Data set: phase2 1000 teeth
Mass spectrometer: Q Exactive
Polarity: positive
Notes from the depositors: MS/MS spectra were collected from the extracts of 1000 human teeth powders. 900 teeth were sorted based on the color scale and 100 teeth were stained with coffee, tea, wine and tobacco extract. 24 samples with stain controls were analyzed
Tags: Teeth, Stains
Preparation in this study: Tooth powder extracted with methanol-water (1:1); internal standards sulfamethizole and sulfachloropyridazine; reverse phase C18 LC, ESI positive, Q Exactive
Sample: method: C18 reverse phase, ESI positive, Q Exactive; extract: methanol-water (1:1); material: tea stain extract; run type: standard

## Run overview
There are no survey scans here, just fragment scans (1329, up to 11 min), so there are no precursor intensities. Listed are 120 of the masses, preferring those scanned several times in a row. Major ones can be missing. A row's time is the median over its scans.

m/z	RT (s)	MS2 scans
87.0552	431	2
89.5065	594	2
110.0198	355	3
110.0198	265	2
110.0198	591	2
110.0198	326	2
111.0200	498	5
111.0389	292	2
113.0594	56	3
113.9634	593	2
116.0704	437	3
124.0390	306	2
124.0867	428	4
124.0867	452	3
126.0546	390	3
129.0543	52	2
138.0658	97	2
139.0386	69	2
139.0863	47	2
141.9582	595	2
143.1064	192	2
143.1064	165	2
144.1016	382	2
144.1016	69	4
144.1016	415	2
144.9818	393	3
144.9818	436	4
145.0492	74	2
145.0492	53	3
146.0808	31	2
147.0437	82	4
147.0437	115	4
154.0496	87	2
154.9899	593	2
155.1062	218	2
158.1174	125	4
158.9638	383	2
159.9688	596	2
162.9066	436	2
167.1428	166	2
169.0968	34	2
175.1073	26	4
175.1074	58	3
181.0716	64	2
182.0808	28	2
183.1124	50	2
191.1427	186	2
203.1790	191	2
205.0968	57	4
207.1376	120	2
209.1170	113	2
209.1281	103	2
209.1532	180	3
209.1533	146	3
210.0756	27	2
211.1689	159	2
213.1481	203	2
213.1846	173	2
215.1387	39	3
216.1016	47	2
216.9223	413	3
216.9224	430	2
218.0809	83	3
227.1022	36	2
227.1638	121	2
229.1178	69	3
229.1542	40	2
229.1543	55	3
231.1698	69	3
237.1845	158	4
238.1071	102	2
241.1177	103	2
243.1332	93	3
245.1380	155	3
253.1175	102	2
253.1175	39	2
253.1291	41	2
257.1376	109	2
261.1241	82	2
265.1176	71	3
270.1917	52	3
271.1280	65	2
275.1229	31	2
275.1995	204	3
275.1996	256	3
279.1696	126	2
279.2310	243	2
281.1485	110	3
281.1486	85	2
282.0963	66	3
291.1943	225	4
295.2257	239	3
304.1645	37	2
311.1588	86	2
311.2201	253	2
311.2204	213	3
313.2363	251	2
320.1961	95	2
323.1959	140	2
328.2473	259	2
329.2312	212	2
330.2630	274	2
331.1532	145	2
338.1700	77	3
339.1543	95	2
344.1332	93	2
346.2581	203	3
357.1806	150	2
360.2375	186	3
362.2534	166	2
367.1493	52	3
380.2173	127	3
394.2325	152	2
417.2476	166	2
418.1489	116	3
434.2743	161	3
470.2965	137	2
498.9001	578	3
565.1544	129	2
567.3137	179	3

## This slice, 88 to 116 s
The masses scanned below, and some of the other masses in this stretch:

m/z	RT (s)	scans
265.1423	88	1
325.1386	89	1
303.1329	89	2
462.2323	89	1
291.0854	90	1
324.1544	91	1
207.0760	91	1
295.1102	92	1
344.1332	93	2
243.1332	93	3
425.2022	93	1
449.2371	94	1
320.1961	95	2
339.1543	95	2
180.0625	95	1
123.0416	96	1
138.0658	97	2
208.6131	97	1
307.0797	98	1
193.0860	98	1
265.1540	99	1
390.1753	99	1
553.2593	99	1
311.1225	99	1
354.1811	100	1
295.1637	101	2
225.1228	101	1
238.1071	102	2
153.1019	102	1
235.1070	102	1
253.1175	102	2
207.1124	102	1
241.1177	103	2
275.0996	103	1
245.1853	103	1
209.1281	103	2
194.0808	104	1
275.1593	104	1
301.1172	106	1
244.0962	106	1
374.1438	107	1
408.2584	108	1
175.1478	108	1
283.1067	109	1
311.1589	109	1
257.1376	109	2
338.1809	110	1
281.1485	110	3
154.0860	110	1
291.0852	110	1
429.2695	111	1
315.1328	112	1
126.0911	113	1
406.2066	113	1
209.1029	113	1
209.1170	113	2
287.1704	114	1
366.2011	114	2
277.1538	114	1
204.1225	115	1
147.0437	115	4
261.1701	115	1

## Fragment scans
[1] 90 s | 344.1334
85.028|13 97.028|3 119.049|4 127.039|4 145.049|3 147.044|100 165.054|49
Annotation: Likely formula C15H18O8 ([M+NH4]+, ion C15H22NO8+).
Peak assignments:
- 85.028: C4H5O2+
- 119.049: C8H7O+
- 147.044: C9H7O2+
- 165.054: C9H9O3+

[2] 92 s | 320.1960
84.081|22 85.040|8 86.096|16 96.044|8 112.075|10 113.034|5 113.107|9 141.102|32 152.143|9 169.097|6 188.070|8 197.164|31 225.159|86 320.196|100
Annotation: The ion is C17H26N3O3+.
Peak assignments:
- 84.081: C5H10N+
- 85.040: C3H5N2O+
- 86.096: C5H12N+
- 96.044: C5H6NO+
- 112.075: C6H10NO+
- 113.034: C4H5N2O2+
- 113.107: C6H13N2+
- 141.102: C7H13N2O+
- 152.143: C10H18N+
- 169.097: C8H13N2O2+
- 188.070: C11H10NO2+
- 197.164: C11H21N2O+
- 225.159: C12H21N2O2+ loss of C5H5NO
- 320.196: C17H26N3O3+ (precursor)

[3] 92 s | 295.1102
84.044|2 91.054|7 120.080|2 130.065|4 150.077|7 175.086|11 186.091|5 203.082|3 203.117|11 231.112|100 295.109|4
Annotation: Likely formula C14H18N2O3S ([M+H]+, ion C14H19N2O3S+). Likely class: Carboxylic acids and derivatives.
Peak assignments:
- 91.054: C7H7+
- 175.086: C10H11N2O+
- 186.091: C12H12NO+
- 203.117: C12H15N2O+ loss of C2H4O2S
- 231.112: C13H15N2O2+ loss of CH4OS
- 295.109: C14H19N2O3S+ (precursor)

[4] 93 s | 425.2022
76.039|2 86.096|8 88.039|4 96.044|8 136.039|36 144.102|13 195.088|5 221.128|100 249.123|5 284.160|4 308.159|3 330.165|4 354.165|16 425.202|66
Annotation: Ranked ion formulas (unconfirmed): C19H29N4O7+, score 0.74. The first would be C19H28N4O7 as [M+H]+. Assuming C19H29N4O7+: fragments: 354.165 C16H24N3O6+, 249.123 C13H17N2O3+, 221.128 C12H17N2O2+, 195.088 C8H11N4O2+, 144.102 C7H14NO2+, 136.039 C7H6NO2+, 96.044 C5H6NO+, 86.096 C5H12N+.

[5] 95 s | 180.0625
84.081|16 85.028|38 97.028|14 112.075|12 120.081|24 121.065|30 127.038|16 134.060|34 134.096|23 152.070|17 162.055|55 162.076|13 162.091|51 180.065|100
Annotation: Low-mass fragments fit 127.038 C6H7O3+, 112.075 C6H10NO+, 97.028 C5H5O2+, 85.028 C4H5O2+, 84.081 C5H10N+. Possible markers: 84.081 (lysine or pipecolate immonium).

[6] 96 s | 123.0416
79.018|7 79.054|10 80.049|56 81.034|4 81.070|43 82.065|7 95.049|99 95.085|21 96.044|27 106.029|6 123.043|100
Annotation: Likely formula C7H6O2 ([M+H]+, ion C7H7O2+).

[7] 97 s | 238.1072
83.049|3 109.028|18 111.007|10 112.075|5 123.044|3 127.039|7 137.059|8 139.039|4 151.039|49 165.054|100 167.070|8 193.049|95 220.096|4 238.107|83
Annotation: Best ion formula, uncertain: C12H16NO4+.
Peak assignments:
- 109.028: C6H5O2+
- 111.007: C5H3O3+
- 112.075: C6H10NO+
- 127.039: C6H7O3+
- 137.059: C8H9O2+
- 139.039: C7H7O3+ loss of C5H9NO
- 151.039: C8H7O3+ loss of C4H9NO
- 165.054: C9H9O3+ loss of C3H7NO
- 167.070: C9H11O3+ loss of C3H5NO
- 193.049: C10H9O4+ loss of C2H7N
- 238.107: C12H16NO4+ (precursor)

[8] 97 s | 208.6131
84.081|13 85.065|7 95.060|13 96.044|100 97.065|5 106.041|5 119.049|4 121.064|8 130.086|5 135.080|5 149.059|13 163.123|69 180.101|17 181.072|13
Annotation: Unassigned.

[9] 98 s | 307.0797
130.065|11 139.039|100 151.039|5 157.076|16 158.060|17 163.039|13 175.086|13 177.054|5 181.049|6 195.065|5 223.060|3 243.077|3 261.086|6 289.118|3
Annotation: Low-mass fragments fit 157.076 C10H9N2+, 139.039 C7H7O3+, 130.065 C9H8N+. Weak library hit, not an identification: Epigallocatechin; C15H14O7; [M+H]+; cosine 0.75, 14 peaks.

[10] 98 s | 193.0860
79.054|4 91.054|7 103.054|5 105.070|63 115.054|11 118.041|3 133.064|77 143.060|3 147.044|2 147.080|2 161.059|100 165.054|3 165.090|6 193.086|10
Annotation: The ion is C11H13O3+.
Peak assignments:
- 91.054: C7H7+
- 103.054: C8H7+ loss of C3H6O3
- 105.070: C8H9+ loss of C3H4O3
- 115.054: C9H7+ loss of C2H6O3
- 133.064: C9H9O+ loss of C2H4O2
- 161.059: C10H9O2+ loss of CH4O
- 165.090: C10H13O2+ loss of CO
- 193.086: C11H13O3+ (precursor)

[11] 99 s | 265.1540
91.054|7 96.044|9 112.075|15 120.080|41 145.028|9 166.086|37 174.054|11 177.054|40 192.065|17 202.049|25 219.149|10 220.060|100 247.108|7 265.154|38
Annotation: Best ion formula, uncertain: C14H21N2O3+.
Peak assignments:
- 91.054: C7H7+
- 96.044: C5H6NO+
- 112.075: C6H10NO+
- 120.080: C8H10N+
- 145.028: C9H5O2+
- 166.086: C9H12NO2+ loss of C5H9NO
- 177.054: C10H9O3+ loss of C4H12N2
- 192.065: C10H10NO3+ loss of C4H11N
- 219.149: C13H19N2O+ loss of CH2O2
- 265.154: C14H21N2O3+ (precursor)
Possible structures for C14H20N2O3 [M+H]+ (probability):
- 2-(5-aminopentanoylamino)-3-phenylpropanoic acid, NCCCCC(=O)NC(Cc1ccccc1)C(=O)O: 0.15
- Phenamide, CC(C)(N)CC(=O)NC(Cc1ccccc1)C(=O)O: 0.05
- Valylphenylalanine, CC(C)C(N)C(=O)NC(Cc1ccccc1)C(=O)O: 0.05
- 2-(4-aminopentanoylamino)-3-phenylpropanoic acid, CC(N)CCC(=O)NC(Cc1ccccc1)C(=O)O: 0.03
- something else: 0.72

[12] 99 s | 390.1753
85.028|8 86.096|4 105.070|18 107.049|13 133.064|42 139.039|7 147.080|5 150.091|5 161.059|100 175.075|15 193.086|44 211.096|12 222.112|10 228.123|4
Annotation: C17H24O9, [M+NH4]+: Syringin or an isomer (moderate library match). COc1cc(C=CCO)cc(OC)c1OC1OC(CO)C(O)C(O)C1O.
Peak assignments:
- 85.028: C4H5O2+
- 105.070: C8H9+
- 133.064: C9H9O+
- 161.059: C10H9O2+
- 193.086: C11H13O3+
- 211.096: C11H15O4+

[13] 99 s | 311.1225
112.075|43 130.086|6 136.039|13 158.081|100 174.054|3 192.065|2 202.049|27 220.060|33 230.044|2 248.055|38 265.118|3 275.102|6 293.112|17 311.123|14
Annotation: Likely formula C14H18N2O6 ([M+H]+, ion C14H19N2O6+).
Peak assignments:
- 112.075: C6H10NO+
- 130.086: C6H12NO2+
- 136.039: C7H6NO2+
- 158.081: C7H12NO3+
- 202.049: C11H8NO3+
- 220.060: C11H10NO4+ loss of C3H9NO2
- 248.055: C12H10NO5+
- 275.102: C14H15N2O4+ loss of 2 H2O
- 293.112: C14H17N2O5+ loss of H2O
- 311.123: C14H19N2O6+ (precursor)

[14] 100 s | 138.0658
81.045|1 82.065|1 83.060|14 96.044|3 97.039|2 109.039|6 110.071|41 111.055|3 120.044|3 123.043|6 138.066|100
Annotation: The ion is C6H8N3O+.
Peak assignments:
- 83.060: C4H7N2+ loss of C2HNO
- 96.044: C5H6NO+ loss of CH2N2
- 109.039: C5H5N2O+ loss of CH3N
- 110.071: C5H8N3+ loss of CO
- 111.055: C5H7N2O+ loss of HCN
- 123.043: C5H5N3O+•
- 138.066: C6H8N3O+ (precursor)

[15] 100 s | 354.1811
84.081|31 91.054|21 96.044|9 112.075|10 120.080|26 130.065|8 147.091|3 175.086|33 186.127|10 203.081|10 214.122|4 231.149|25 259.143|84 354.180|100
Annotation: Likely formula C20H23N3O3 ([M+H]+, ion C20H24N3O3+).
Peak assignments:
- 84.081: C5H10N+
- 91.054: C7H7+
- 96.044: C5H6NO+
- 112.075: C6H10NO+
- 120.080: C8H10N+
- 130.065: C9H8N+
- 175.086: C10H11N2O+
- 186.127: C13H16N+
- 203.081: C11H11N2O2+
- 214.122: C14H16NO+
- 231.149: C14H19N2O+
- 259.143: C15H19N2O2+ loss of C5H5NO
- 354.180: C20H24N3O3+ (precursor)

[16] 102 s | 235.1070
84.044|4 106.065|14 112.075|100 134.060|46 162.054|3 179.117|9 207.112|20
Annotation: The ion is C12H15N2O3+.
Peak assignments:
- 106.065: C7H8N+
- 112.075: C6H10NO+
- 134.060: C8H8NO+
- 179.117: C10H15N2O+ loss of C2O2
- 207.112: C11H15N2O2+ loss of CO

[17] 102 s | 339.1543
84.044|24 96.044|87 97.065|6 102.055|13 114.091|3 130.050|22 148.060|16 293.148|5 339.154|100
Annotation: Likely formula C16H22N2O6 ([M+H]+, ion C16H23N2O6+). Likely class: Carboxylic acids and derivatives.
Peak assignments:
- 84.044: C4H6NO+
- 96.044: C5H6NO+
- 97.065: C6H9O+
- 102.055: C4H8NO2+
- 130.050: C5H8NO3+
- 148.060: C5H10NO4+
- 293.148: C15H21N2O4+ loss of CH2O2
- 339.154: C16H23N2O6+ (precursor)

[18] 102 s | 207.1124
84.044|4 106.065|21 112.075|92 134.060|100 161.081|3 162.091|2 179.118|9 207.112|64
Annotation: The ion is C11H15N2O2+.
Peak assignments:
- 106.065: C7H8N+
- 112.075: C6H10NO+ loss of C5H5NO
- 134.060: C8H8NO+ loss of C3H7NO
- 179.118: C10H15N2O+ loss of CO
- 207.112: C11H15N2O2+ (precursor)

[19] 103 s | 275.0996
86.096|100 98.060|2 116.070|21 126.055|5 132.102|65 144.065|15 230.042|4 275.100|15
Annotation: The ion is C12H16N2NaO4+. This ion alone may not settle the call.
Peak assignments:
- 86.096: C5H12N+
- 116.070: C5H10NO2+
- 126.055: C6H8NO2+
- 132.102: C6H14NO2+
- 144.065: C6H10NO3+
- 230.042: C10H9NNaO4+ loss of C2H7N
- 275.100: C12H16N2NaO4+ (precursor)

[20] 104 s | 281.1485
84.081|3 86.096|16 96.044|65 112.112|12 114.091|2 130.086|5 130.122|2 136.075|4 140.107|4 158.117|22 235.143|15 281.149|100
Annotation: Tentatively 4-methyl-2-(2-pyridin-3-yloxypropanoylamino)pentanoic acid, CC(C)CC(NC(=O)C(C)Oc1cccnc1)C(=O)O or a related isomer (C14H20N2O4, [M+H]+).
Peak assignments:
- 84.081: C5H10N+
- 86.096: C5H12N+
- 96.044: C5H6NO+
- 112.112: C7H14N+
- 130.086: C6H12NO2+
- 136.075: C8H10NO+
- 140.107: C8H14NO+
- 158.117: C8H16NO2+
- 235.143: C13H19N2O2+ loss of CH2O2
- 281.149: C14H21N2O4+ (precursor)
Possible structures for C14H20N2O4 [M+H]+ (probability):
- 4-methyl-2-(2-pyridin-3-yloxypropanoylamino)pentanoic acid, CC(C)CC(NC(=O)C(C)Oc1cccnc1)C(=O)O: 0.42
- 3-methyl-2-(2-pyridin-3-yloxypropanoylamino)pentanoic acid, CCC(C)C(NC(=O)C(C)Oc1cccnc1)C(=O)O: 0.31
- something else: 0.27

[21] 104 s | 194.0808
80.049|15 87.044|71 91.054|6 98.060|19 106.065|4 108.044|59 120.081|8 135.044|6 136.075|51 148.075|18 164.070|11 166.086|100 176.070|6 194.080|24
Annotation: The ion is C10H12NO3+.
Peak assignments:
- 80.049: C5H6N+
- 87.044: C4H7O2+
- 91.054: C7H7+
- 98.060: C5H8NO+ loss of C5H4O2
- 106.065: C7H8N+ loss of C3H4O3
- 108.044: C6H6NO+ loss of C4H6O2
- 120.081: C8H10N+ loss of C2H2O3
- 135.044: C8H7O2+ loss of C2H5NO
- 136.075: C8H10NO+ loss of C2H2O2
- 148.075: C9H10NO+ loss of CH2O2
- 164.070: C9H10NO2+ loss of CH2O
- 166.086: C9H12NO2+ loss of CO
- 176.070: C10H10NO2+ loss of H2O
- 194.080: C10H12NO3+ (precursor)
Possible structures (probability):
- 4-[2-formyl-5-(hydroxymethyl)pyrrol-1-yl]butanoic acid, O=Cc1ccc(CO)n1CCCC(=O)O as [M+H-H2O]+: 0.19
- CCC1C(=O)OCc2ccc(C=O)n21 as [M+H]+: 0.04
- something else: 0.77

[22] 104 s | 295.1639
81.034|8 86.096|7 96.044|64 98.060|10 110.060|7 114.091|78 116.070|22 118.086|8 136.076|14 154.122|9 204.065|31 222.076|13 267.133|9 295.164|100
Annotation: Neutral losses: C2H4 to 267.133. Ranked ion formulas (unconfirmed): C15H23N2O4+, score 0.85. The first would be C15H22N2O4 as [M+H]+. Assuming C15H23N2O4+: fragments: 267.133 C13H19N2O4+, 222.076 C11H12NO4+, 154.122 C9H16NO+, 136.076 C8H10NO+, 118.086 C5H12NO2+, 116.070 C5H10NO2+, 114.091 C6H12NO+, 110.060 C6H8NO+, 98.060 C5H8NO+, 96.044 C5H6NO+, 86.096 C5H12N+, 81.034 C5H5O+.

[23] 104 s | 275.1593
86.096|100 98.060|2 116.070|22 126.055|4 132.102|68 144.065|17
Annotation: Likely formula C12H22N2O5 ([M+H]+, ion C12H23N2O5+).
Peak assignments:
- 86.096: C5H12N+
- 116.070: C5H10NO2+
- 126.055: C6H8NO2+
- 132.102: C6H14NO2+
- 144.065: C6H10NO3+

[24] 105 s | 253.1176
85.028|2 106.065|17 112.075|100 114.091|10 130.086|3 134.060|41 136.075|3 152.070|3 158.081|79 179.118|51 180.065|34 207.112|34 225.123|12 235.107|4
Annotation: The ion is C12H17N2O4+.
Peak assignments:
- 106.065: C7H8N+
- 112.075: C6H10NO+
- 114.091: C6H12NO+
- 134.060: C8H8NO+
- 158.081: C7H12NO3+ loss of C5H5NO
- 179.118: C10H15N2O+ loss of C2H2O3
- 180.065: C9H10NO3+ loss of C3H7NO
- 207.112: C11H15N2O2+ loss of CH2O2
- 225.123: C11H17N2O3+ loss of CO
- 235.107: C12H15N2O3+ loss of H2O

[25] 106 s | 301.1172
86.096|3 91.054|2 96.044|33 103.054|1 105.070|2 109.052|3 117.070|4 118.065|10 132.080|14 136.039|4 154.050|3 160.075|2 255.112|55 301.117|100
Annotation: Likely formula C16H17N2O4 ([M]+, ion C16H17N2O4+).
Peak assignments:
- 96.044: C5H6NO+
- 117.070: C9H9+
- 118.065: C8H8N+
- 132.080: C9H10N+
- 136.039: C7H6NO2+
- 154.050: C7H8NO3+
- 255.112: C15H15N2O2+ loss of CH2O2
- 301.117: C16H17N2O4+ (precursor)
Possible structures for C16H17N2O4 [M]+ (probability):
- O=C(C[n+]1cccc(O)c1)NC(Cc1ccccc1)C(=O)O (in silico): 0.20
- something else: 0.80

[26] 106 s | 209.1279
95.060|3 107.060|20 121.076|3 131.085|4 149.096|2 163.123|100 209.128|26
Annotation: The ion is C11H17N2O2+.
Peak assignments:
- 107.060: C6H7N2+
- 163.123: C10H15N2+ loss of CH2O2
- 209.128: C11H17N2O2+ (precursor)

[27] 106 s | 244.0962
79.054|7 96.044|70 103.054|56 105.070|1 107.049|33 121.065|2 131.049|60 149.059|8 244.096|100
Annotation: The ion is C14H14NO3+.
Peak assignments:
- 79.054: C6H7+
- 96.044: C5H6NO+
- 103.054: C8H7+
- 107.049: C7H7O+
- 131.049: C9H7O+
- 149.059: C9H9O2+ loss of C5H5NO
- 244.096: C14H14NO3+ (precursor)

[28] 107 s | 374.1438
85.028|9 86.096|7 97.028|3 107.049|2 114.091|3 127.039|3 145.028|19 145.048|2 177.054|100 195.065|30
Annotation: The ion is C16H24NO9+. Likely class: Organooxygen compounds.
Peak assignments:
- 85.028: C4H5O2+
- 145.028: C9H5O2+
- 177.054: C10H9O3+
- 195.065: C10H11O4+

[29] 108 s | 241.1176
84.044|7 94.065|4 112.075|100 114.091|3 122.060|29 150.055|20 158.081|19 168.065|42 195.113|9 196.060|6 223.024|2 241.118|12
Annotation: The ion is C11H17N2O4+.
Peak assignments:
- 84.044: C4H6NO+
- 112.075: C6H10NO+
- 122.060: C7H8NO+
- 150.055: C8H8NO2+ loss of C3H9NO2
- 158.081: C7H12NO3+ loss of C4H5NO
- 168.065: C8H10NO3+ loss of C3H7NO
- 195.113: C10H15N2O2+ loss of CH2O2
- 196.060: C9H10NO4+ loss of C2H7N
- 241.118: C11H17N2O4+ (precursor)

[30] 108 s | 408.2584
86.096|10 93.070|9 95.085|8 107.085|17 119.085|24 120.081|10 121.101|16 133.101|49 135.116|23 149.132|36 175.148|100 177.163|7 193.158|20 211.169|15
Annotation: Likely formula C19H34O8 ([M+NH4]+, ion C19H38NO8+).
Peak assignments:
- 93.070: C7H9+
- 95.085: C7H11+
- 107.085: C8H11+
- 119.085: C9H11+
- 121.101: C9H13+
- 133.101: C10H13+
- 135.116: C10H15+
- 149.132: C11H17+
- 175.148: C13H19+
- 177.163: C13H21+
- 193.158: C13H21O+
- 211.169: C13H23O2+

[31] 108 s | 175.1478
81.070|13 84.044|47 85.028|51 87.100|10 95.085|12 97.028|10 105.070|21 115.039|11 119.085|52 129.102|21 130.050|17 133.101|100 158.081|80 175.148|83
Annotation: Neutral losses: C3H6 to 133.101, C4H8 to 119.085. Low-mass fragments fit 133.101 C10H13+, 119.085 C9H11+, 105.070 C8H9+, 95.085 C7H11+, 81.070 C6H9+.

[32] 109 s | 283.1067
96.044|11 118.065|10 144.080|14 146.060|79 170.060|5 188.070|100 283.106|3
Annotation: The ion is C16H15N2O3+.
Peak assignments:
- 96.044: C5H6NO+
- 118.065: C8H8N+
- 144.080: C10H10N+
- 146.060: C9H8NO+
- 170.060: C11H8NO+
- 188.070: C11H10NO2+ loss of C5H5NO
- 283.106: C16H15N2O3+ (precursor)
Possible structures for C16H15N2O3 [M]+ (probability):
- O=C(O)C(Cc1c[nH]c2ccccc12)[n+]1cccc(O)c1 (in silico): 0.23
- something else: 0.77

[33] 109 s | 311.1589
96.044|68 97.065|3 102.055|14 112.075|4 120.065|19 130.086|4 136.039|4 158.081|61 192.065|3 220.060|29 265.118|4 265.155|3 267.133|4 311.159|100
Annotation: Ion C15H23N2O5+; neutral C15H22N2O5, RDBE 6; structure open.
Peak assignments:
- 96.044: C5H6NO+
- 97.065: C6H9O+
- 102.055: C4H8NO2+
- 112.075: C6H10NO+
- 120.065: C4H10NO3+
- 130.086: C6H12NO2+
- 136.039: C7H6NO2+
- 158.081: C7H12NO3+
- 192.065: C10H10NO3+
- 265.118: C13H17N2O4+ loss of C2H6O
- 265.155: C14H21N2O3+ loss of CH2O2
- 267.133: C13H19N2O4+ loss of C2H4O
- 311.159: C15H23N2O5+ (precursor)

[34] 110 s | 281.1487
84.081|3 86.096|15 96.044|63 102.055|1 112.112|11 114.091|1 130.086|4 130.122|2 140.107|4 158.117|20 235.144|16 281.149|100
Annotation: Tentatively 4-methyl-2-(2-pyridin-3-yloxypropanoylamino)pentanoic acid, CC(C)CC(NC(=O)C(C)Oc1cccnc1)C(=O)O or a related isomer (C14H20N2O4, [M+H]+). Likely class: Carboxylic acids and derivatives.
Peak assignments:
- 84.081: C5H10N+
- 86.096: C5H12N+
- 96.044: C5H6NO+
- 112.112: C7H14N+
- 130.086: C6H12NO2+
- 140.107: C8H14NO+
- 158.117: C8H16NO2+
- 235.144: C13H19N2O2+ loss of CH2O2
- 281.149: C14H21N2O4+ (precursor)
Possible structures for C14H20N2O4 [M+H]+ (probability):
- 4-methyl-2-(2-pyridin-3-yloxypropanoylamino)pentanoic acid, CC(C)CC(NC(=O)C(C)Oc1cccnc1)C(=O)O: 0.42
- 3-methyl-2-(2-pyridin-3-yloxypropanoylamino)pentanoic acid, CCC(C)C(NC(=O)C(C)Oc1cccnc1)C(=O)O: 0.31
- something else: 0.27

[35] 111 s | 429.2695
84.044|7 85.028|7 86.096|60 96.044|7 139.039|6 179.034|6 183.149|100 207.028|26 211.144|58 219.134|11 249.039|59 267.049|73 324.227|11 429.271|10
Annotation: Best ion formula, uncertain: C20H37N4O6+.
Peak assignments:
- 84.044: C4H6NO+
- 85.028: C4H5O2+
- 86.096: C5H12N+
- 96.044: C5H6NO+
- 139.039: C7H7O3+
- 179.034: C9H7O4+
- 183.149: C10H19N2O+
- 207.028: C10H7O5+
- 211.144: C11H19N2O2+
- 219.134: C9H19N2O4+
- 324.227: C17H30N3O3+
- 429.271: C20H37N4O6+ (precursor)

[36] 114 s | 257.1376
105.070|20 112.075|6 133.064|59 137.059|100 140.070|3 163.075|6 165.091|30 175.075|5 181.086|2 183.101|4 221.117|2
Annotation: [M+H]+ of C13H20O5; best candidate, uncertain: 2-[4-(3-Hydroxypropyl)-2-methoxyphenoxy]-1,3-propanediol, COc1cc(CCCO)ccc1OC(CO)CO.
Peak assignments:
- 105.070: C8H9+
- 133.064: C9H9O+
- 137.059: C8H9O2+
- 163.075: C10H11O2+
- 165.091: C10H13O2+ loss of C3H8O3
- 175.075: C11H11O2+
- 183.101: C10H15O3+ loss of C3H6O2
Possible structures for C13H20O5 [M+H]+ (probability):
- 2-[4-(3-Hydroxypropyl)-2-methoxyphenoxy]-1,3-propanediol, COc1cc(CCCO)ccc1OC(CO)CO: 0.65
- something else: 0.35

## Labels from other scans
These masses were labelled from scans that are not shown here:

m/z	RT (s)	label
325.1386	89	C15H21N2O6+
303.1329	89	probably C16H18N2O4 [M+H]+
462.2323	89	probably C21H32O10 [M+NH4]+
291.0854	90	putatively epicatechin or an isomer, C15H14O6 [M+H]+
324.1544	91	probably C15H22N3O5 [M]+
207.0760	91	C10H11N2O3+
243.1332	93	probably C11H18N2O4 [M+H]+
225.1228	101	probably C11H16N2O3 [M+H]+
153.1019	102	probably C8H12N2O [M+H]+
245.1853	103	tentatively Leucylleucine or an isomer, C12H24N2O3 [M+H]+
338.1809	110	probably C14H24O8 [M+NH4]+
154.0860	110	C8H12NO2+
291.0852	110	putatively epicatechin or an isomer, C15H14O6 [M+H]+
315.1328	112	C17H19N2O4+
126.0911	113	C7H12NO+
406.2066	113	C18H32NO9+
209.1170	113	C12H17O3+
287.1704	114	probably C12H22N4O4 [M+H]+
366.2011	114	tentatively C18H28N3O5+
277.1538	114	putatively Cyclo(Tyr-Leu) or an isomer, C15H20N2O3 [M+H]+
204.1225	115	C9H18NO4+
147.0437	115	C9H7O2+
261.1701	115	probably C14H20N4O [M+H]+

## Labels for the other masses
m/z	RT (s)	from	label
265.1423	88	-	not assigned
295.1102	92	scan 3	probably C14H18N2O3S [M+H]+
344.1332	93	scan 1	probably C15H18O8 [M+NH4]+
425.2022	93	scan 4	not assigned
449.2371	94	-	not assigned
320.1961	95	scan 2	C17H26N3O3+
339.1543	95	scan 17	probably C16H22N2O6 [M+H]+
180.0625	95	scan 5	not assigned
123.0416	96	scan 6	probably C7H6O2 [M+H]+
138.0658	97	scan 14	C6H8N3O+
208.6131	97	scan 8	not assigned
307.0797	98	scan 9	not assigned
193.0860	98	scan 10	C11H13O3+
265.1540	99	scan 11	tentatively C14H21N2O3+
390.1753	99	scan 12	tentatively Syringin or an isomer, C17H24O9 [M+NH4]+
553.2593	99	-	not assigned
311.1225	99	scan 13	probably C14H18N2O6 [M+H]+
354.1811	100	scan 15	probably C20H23N3O3 [M+H]+
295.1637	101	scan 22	not assigned
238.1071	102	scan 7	tentatively C12H16NO4+
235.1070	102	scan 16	C12H15N2O3+
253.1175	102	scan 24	C12H17N2O4+
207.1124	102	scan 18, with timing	probably [M+H-H2O]+ of the molecule that gives 225.1228 (C11H16N2O3)
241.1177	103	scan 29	C11H17N2O4+
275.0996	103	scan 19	probably C12H16N2NaO4+
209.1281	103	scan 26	C11H17N2O2+
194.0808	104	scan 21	C10H12NO3+
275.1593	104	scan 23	probably C12H22N2O5 [M+H]+
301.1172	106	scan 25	probably C16H17N2O4 [M]+
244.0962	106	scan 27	C14H14NO3+
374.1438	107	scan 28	C16H24NO9+
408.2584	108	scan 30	probably C19H34O8 [M+NH4]+
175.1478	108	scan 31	not assigned
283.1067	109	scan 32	C16H15N2O3+
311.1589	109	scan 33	C15H23N2O5+
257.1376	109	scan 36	tentatively 2-[4-(3-Hydroxypropyl)-2-methoxyphenoxy]-1,3-propanediol, C13H20O5 [M+H]+
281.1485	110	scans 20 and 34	tentatively 4-methyl-2-(2-pyridin-3-yloxypropanoylamino)pentanoic acid or an isomer, C14H20N2O4 [M+H]+
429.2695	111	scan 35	tentatively C20H37N4O6+
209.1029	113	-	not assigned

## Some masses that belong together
- At 101 s, 2 masses probably come from one molecule, C11H16N2O3: 225.1228 [M+H]+ and 207.1124 [M+H-H2O]+.